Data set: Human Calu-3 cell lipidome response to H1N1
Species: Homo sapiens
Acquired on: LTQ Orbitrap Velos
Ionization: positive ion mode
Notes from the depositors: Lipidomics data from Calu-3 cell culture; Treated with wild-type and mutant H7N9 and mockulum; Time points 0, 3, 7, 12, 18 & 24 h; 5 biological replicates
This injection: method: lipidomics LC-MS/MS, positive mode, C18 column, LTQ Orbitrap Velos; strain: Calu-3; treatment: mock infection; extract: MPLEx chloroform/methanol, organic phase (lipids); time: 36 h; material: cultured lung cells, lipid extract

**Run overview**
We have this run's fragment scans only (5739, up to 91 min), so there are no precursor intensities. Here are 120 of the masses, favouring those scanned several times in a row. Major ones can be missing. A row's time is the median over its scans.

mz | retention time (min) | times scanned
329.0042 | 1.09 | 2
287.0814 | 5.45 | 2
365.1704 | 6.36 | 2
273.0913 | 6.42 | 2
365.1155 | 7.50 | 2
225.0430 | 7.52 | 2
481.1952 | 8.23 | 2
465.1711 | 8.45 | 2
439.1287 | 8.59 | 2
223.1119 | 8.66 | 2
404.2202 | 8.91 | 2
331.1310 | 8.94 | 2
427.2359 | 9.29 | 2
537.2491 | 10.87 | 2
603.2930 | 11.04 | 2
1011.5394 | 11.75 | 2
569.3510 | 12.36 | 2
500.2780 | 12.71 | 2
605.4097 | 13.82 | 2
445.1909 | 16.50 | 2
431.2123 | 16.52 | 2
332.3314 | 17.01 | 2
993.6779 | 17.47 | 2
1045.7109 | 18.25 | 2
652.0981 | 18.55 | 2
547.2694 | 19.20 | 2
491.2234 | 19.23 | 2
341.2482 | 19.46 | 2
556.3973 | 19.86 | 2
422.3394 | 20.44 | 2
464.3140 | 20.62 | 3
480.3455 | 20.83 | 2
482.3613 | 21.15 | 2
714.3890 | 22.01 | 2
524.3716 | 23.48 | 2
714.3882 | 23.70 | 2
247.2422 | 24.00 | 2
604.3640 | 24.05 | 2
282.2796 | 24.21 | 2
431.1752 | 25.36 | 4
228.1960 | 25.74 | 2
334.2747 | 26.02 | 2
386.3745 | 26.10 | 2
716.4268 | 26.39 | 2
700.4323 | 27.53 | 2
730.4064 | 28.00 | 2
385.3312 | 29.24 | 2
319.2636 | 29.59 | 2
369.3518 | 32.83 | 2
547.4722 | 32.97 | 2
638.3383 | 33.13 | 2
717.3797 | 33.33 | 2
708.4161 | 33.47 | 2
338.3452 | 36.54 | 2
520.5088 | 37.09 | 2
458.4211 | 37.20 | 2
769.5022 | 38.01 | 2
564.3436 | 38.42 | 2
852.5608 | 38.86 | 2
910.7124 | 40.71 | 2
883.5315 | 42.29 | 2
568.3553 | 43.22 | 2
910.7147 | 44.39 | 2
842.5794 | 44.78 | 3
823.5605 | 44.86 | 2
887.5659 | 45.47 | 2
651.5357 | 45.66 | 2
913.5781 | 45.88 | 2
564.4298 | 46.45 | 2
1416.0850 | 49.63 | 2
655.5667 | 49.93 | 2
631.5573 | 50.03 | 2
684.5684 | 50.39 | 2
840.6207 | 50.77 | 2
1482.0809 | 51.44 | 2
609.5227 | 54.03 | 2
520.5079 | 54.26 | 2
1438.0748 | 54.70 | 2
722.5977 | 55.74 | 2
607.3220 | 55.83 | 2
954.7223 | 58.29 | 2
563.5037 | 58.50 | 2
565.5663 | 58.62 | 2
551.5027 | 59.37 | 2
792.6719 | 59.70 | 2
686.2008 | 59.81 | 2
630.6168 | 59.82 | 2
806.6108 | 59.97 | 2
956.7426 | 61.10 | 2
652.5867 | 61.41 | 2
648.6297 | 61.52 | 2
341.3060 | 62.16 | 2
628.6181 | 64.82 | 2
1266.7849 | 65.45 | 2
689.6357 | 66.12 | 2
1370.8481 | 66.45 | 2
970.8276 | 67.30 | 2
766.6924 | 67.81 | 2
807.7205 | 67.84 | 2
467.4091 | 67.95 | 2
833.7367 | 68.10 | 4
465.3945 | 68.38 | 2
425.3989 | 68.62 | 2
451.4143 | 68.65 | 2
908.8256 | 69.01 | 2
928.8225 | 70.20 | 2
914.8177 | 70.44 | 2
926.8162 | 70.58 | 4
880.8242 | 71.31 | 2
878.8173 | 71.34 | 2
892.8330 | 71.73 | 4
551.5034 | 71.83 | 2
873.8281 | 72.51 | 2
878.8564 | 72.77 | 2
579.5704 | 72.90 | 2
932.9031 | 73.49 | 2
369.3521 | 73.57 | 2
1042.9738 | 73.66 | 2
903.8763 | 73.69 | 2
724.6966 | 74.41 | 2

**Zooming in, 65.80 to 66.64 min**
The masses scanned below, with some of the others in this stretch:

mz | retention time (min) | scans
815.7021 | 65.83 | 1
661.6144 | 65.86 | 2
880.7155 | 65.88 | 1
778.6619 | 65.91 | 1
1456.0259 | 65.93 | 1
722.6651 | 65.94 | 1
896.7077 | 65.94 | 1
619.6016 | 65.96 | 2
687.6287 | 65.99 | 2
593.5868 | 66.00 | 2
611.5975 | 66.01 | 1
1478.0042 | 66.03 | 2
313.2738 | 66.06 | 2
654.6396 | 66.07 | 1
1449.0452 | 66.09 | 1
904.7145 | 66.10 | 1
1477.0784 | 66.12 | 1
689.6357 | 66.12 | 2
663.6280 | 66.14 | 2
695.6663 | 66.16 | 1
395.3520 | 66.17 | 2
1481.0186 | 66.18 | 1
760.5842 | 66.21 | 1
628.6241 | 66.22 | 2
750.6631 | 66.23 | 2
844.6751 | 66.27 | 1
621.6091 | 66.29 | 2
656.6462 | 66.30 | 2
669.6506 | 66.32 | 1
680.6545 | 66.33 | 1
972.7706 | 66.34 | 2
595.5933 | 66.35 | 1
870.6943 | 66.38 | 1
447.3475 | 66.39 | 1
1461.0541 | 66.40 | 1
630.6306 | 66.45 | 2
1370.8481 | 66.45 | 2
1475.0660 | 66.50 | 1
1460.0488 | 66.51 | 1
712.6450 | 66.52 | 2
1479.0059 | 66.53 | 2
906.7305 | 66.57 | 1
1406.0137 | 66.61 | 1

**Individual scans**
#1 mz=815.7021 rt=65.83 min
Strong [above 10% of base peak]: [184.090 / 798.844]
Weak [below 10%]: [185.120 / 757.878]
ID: Ion formula probably C47H96N2O6P+. This scan alone may not settle the call.

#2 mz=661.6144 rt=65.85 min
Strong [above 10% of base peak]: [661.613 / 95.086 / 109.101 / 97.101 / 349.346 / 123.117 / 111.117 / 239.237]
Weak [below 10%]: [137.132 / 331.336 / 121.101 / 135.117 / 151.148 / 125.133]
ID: Ion formula probably C43H81O4+.
Fragment ions: 661.613 C43H81O4+ precursor; 349.346 C24H45O+; 331.336 C24H43+; 239.237 C16H31O+; 151.148 C11H19+; 137.132 C10H17+; 135.117 C10H15+; 125.133 C9H17+; 123.117 C9H15+; 121.101 C9H13+; 111.117 C8H15+; 109.101 C8H13+; 97.101 C7H13+; 95.086 C7H11+

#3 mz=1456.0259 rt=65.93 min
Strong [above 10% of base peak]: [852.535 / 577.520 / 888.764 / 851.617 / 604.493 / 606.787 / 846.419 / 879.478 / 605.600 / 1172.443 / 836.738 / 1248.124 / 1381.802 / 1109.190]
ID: Ion formula probably C81H149O17P2+. This ion alone may not settle the call. Much of the strong signal is not assigned to this ion.

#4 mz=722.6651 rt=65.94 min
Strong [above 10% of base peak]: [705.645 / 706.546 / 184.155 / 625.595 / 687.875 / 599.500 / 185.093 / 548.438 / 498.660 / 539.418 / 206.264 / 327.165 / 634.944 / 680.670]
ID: Ion formula probably C45H88NO5+. This scan alone may not settle the call. Much of the strong signal is not assigned to this ion.

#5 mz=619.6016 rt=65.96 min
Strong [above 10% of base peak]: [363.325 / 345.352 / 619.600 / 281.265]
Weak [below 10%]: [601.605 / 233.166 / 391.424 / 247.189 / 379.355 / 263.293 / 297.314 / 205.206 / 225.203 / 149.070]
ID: Tentative formulas, best first: C41H79O3+ 0.15.

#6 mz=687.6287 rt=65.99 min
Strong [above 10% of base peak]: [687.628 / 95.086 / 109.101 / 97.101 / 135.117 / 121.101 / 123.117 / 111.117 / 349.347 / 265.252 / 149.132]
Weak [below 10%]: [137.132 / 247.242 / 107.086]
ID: Ion formula probably C45H83O4+.
Fragment ions: 687.628 C45H83O4+ precursor; 349.347 C24H45O+; 265.252 C18H33O+; 247.242 C18H31+; 149.132 C11H17+; 137.132 C10H17+; 135.117 C10H15+; 123.117 C9H15+; 121.101 C9H13+; 111.117 C8H15+; 109.101 C8H13+; 107.086 C8H11+; 97.101 C7H13+; 95.086 C7H11+

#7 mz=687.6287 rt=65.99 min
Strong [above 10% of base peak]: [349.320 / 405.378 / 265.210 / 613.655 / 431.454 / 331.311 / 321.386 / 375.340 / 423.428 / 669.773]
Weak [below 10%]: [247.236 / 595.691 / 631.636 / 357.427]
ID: Ion formula probably C45H83O4+.

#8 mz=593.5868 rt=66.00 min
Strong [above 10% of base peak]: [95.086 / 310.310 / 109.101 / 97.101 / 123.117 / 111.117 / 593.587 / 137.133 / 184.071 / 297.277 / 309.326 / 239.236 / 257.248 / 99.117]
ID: By mass alone: 137.133 C10H17+, 123.117 C9H15+, 111.117 C8H15+, 109.101 C8H13+, 99.117 C7H15+, 97.101 C7H13+, 95.086 C7H11+.

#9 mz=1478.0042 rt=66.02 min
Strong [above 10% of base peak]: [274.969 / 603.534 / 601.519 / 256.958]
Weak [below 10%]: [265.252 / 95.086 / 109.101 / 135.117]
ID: Tentatively the lipid CL 72:5 (C81H148O17P2, [M+Na]+).
Fragment ions: 274.969 C3H10NaO9P2+; 265.252 C18H33O+; 256.958 C3H8NaO8P2+; 135.117 C10H15+; 109.101 C8H13+; 95.086 C7H11+

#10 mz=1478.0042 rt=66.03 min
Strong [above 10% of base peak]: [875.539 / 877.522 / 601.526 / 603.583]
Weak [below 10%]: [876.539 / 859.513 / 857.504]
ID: Ion formula probably C81H148NaO17P2+. This scan alone may not settle the call. Much of the strong signal is not assigned to this ion.

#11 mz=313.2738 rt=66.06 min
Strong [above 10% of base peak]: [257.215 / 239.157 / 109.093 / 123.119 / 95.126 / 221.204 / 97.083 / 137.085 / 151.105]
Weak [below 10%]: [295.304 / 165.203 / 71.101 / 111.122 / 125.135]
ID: Ion formula probably C19H37O3+. This scan alone may not settle the call. Much of the strong signal is not assigned to this ion.

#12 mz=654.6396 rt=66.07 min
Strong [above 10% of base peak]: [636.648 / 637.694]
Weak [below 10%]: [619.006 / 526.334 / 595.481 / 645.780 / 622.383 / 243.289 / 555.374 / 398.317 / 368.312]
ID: Ion formula probably C41H84NO4+.

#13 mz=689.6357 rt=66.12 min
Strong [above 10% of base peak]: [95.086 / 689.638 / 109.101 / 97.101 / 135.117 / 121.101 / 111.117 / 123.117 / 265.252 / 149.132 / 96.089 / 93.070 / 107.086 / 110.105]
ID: Tentative formulas, best first: C47H81N2O+ 0.19. By mass alone: 149.132 C11H17+, 135.117 C10H15+, 123.117 C9H15+, 121.101 C9H13+, 111.117 C8H15+, 109.101 C8H13+, 107.086 C8H11+, 97.101 C7H13+, 95.086 C7H11+, 93.070 C7H9+.

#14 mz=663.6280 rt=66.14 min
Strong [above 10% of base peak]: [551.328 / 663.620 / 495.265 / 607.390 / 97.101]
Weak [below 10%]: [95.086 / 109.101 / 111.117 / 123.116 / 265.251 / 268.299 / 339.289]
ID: By mass alone: 111.117 C8H15+, 109.101 C8H13+, 97.101 C7H13+, 95.086 C7H11+.

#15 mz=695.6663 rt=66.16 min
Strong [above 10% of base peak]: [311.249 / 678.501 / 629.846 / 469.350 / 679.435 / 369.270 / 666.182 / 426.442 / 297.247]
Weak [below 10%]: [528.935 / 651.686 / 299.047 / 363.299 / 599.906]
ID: Ion formula probably C43H87N2O4+. This ion alone may not settle the call.

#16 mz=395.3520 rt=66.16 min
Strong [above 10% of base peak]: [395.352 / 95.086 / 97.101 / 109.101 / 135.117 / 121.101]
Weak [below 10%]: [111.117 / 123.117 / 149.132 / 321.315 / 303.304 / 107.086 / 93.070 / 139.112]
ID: Tentatively the lipid MG 22:1 (C25H48O4, [M+H-H2O]+).
Fragment ions: 395.352 C25H47O3+ precursor; 321.315 C22H41O+ (C3H6O2 lost); 303.304 C22H39+ (C3H8O3 lost); 149.132 C11H17+; 139.112 C9H15O+; 135.117 C10H15+; 123.117 C9H15+; 121.101 C9H13+; 111.117 C8H15+; 109.101 C8H13+; 107.086 C8H11+; 97.101 C7H13+; 95.086 C7H11+; 93.070 C7H9+

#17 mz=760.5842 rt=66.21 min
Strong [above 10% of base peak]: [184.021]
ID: Ion formula probably C42H83NO8P+. This scan alone may not settle the call.

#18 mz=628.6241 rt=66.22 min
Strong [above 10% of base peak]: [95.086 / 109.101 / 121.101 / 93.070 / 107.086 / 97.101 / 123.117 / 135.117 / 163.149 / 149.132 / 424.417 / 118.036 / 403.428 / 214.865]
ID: Ion formula probably C39H82NO4+.
Fragment ions: 163.149 C12H19+; 149.132 C11H17+; 135.117 C10H15+; 123.117 C9H15+; 121.101 C9H13+; 109.101 C8H13+; 107.086 C8H11+; 97.101 C7H13+; 95.086 C7H11+; 93.070 C7H9+

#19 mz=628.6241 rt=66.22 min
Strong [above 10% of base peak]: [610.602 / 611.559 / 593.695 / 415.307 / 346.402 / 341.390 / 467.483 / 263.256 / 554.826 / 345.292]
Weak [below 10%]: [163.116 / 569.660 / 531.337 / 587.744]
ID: Ion formula probably C39H82NO4+. This scan alone may not settle the call.

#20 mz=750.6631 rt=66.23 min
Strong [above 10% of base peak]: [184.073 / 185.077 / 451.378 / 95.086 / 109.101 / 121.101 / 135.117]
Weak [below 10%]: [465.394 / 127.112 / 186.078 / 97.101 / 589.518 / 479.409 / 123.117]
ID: By mass alone: 135.117 C10H15+, 127.112 C8H15O+, 123.117 C9H15+, 121.101 C9H13+, 109.101 C8H13+, 97.101 C7H13+, 95.086 C7H11+.

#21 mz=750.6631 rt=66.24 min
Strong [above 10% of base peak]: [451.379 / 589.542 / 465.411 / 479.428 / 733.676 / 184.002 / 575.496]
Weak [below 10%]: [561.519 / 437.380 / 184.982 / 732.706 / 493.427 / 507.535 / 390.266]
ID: Ion formula probably C46H88NO6+.

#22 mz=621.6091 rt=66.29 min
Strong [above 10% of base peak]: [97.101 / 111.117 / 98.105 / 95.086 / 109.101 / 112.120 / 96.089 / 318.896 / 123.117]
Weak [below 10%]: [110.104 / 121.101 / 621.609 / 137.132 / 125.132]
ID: By mass alone: 123.117 C9H15+, 121.101 C9H13+, 111.117 C8H15+, 109.101 C8H13+, 97.101 C7H13+, 95.086 C7H11+.

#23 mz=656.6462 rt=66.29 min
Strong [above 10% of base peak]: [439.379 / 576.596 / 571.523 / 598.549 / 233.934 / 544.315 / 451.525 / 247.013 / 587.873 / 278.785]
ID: Likely inorganic or metal-containing ion.

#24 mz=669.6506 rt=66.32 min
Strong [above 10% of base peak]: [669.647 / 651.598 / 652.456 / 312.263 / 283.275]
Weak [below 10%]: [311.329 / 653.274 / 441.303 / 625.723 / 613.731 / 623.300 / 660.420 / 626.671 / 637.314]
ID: Ion formula probably C41H85N2O4+. This ion alone may not settle the call.

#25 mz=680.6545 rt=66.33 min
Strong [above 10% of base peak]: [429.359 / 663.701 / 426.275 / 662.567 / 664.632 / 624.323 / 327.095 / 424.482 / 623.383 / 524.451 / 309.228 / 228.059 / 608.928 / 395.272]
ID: Ion formula probably C43H86NO4+. This scan alone may not settle the call. Much of the strong signal is not assigned to this ion.

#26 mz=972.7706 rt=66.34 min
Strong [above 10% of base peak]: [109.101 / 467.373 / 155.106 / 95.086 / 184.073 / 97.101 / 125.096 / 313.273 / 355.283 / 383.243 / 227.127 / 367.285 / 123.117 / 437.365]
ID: By mass alone: 155.106 C9H15O2+, 125.096 C8H13O+, 123.117 C9H15+, 109.101 C8H13+, 97.101 C7H13+, 95.086 C7H11+.

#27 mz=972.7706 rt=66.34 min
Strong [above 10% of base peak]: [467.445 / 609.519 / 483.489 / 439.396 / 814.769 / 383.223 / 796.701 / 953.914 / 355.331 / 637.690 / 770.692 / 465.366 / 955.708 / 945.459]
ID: Tentatively the lipid Hex2Cer 43:0;O2 (C55H107NO13, [M+H-H2O]+).

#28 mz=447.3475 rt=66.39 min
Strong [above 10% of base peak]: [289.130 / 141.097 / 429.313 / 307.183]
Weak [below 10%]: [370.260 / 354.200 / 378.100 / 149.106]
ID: Ion formula probably C28H47O4+. This scan alone may not settle the call. Much of the strong signal is not assigned to this ion.

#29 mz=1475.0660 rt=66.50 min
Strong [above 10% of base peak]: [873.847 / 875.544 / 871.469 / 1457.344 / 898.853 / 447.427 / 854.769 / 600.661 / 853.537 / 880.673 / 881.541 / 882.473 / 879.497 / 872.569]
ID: Ion formula probably C81H154NO17P2+. This ion alone may not settle the call. Much of the strong signal is not assigned to this ion.

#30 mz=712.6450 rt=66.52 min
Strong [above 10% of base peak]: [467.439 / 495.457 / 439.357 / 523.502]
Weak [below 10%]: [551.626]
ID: Composition C43H86NO6+; not identified further. Much of the strong signal is not assigned to this ion.

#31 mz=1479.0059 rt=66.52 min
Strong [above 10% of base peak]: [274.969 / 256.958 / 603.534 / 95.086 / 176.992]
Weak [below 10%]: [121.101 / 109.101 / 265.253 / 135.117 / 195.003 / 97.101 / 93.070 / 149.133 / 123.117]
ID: Tentatively the lipid CL 72:5 (C81H148O17P2, [M+Na]+). What was isolated is the M+1 isotope of that ion.

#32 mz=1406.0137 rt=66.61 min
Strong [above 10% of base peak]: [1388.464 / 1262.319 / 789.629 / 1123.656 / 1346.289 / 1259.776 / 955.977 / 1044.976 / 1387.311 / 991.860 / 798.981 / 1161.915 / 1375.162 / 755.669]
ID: Ion formula probably C77H147O17P2+. This ion alone may not settle the call.

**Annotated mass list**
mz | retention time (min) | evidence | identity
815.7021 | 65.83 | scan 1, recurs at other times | tentatively C47H96N2O6P+ (perhaps background, or a peak's tail)
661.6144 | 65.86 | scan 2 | tentatively C43H81O4+
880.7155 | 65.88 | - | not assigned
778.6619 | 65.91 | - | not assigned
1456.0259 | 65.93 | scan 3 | tentatively C81H149O17P2+ (the spectrum may be mixed)
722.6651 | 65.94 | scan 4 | tentatively C45H88NO5+ (the spectrum may be mixed)
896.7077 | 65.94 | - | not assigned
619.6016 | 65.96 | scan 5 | not assigned
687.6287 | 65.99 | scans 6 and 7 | tentatively C45H83O4+
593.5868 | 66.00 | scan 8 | not assigned
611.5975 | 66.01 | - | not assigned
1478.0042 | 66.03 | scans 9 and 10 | tentatively CL 72:5, C81H148O17P2 [M+Na]+
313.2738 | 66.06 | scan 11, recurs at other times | tentatively C19H37O3+ (the spectrum may be mixed) (perhaps background, or a peak's tail)
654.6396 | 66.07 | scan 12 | tentatively C41H84NO4+
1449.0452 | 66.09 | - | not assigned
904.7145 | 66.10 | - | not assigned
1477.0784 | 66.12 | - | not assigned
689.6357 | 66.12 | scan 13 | not assigned
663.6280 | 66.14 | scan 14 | not assigned
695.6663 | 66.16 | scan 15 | tentatively C43H87N2O4+
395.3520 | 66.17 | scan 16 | tentatively MG 22:1, C25H48O4 [M+H-H2O]+
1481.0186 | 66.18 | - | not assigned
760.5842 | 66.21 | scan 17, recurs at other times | tentatively C42H83NO8P+ (perhaps background, or a peak's tail)
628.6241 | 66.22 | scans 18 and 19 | tentatively C39H82NO4+
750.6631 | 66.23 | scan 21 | tentatively C46H88NO6+
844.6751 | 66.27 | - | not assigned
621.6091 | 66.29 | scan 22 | not assigned
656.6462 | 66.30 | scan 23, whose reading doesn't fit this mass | not assigned
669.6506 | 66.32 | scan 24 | tentatively C41H85N2O4+
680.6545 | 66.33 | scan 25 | tentatively C43H86NO4+ (the spectrum may be mixed)
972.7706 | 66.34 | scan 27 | tentatively Hex2Cer 43:0;O2, C55H107NO13 [M+H-H2O]+
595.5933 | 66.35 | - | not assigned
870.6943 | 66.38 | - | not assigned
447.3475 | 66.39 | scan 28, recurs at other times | tentatively C28H47O4+ (the spectrum may be mixed) (perhaps background, or a peak's tail)
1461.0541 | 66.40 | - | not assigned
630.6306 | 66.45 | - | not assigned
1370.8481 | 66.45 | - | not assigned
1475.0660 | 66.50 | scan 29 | tentatively C81H154NO17P2+ (the spectrum may be mixed)
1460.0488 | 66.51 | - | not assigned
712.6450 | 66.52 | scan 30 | probably C43H86NO6+ (the spectrum may be mixed)
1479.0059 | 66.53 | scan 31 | perhaps an isotope peak of C81H148NaO17P2+
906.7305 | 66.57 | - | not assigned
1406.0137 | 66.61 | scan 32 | tentatively C77H147O17P2+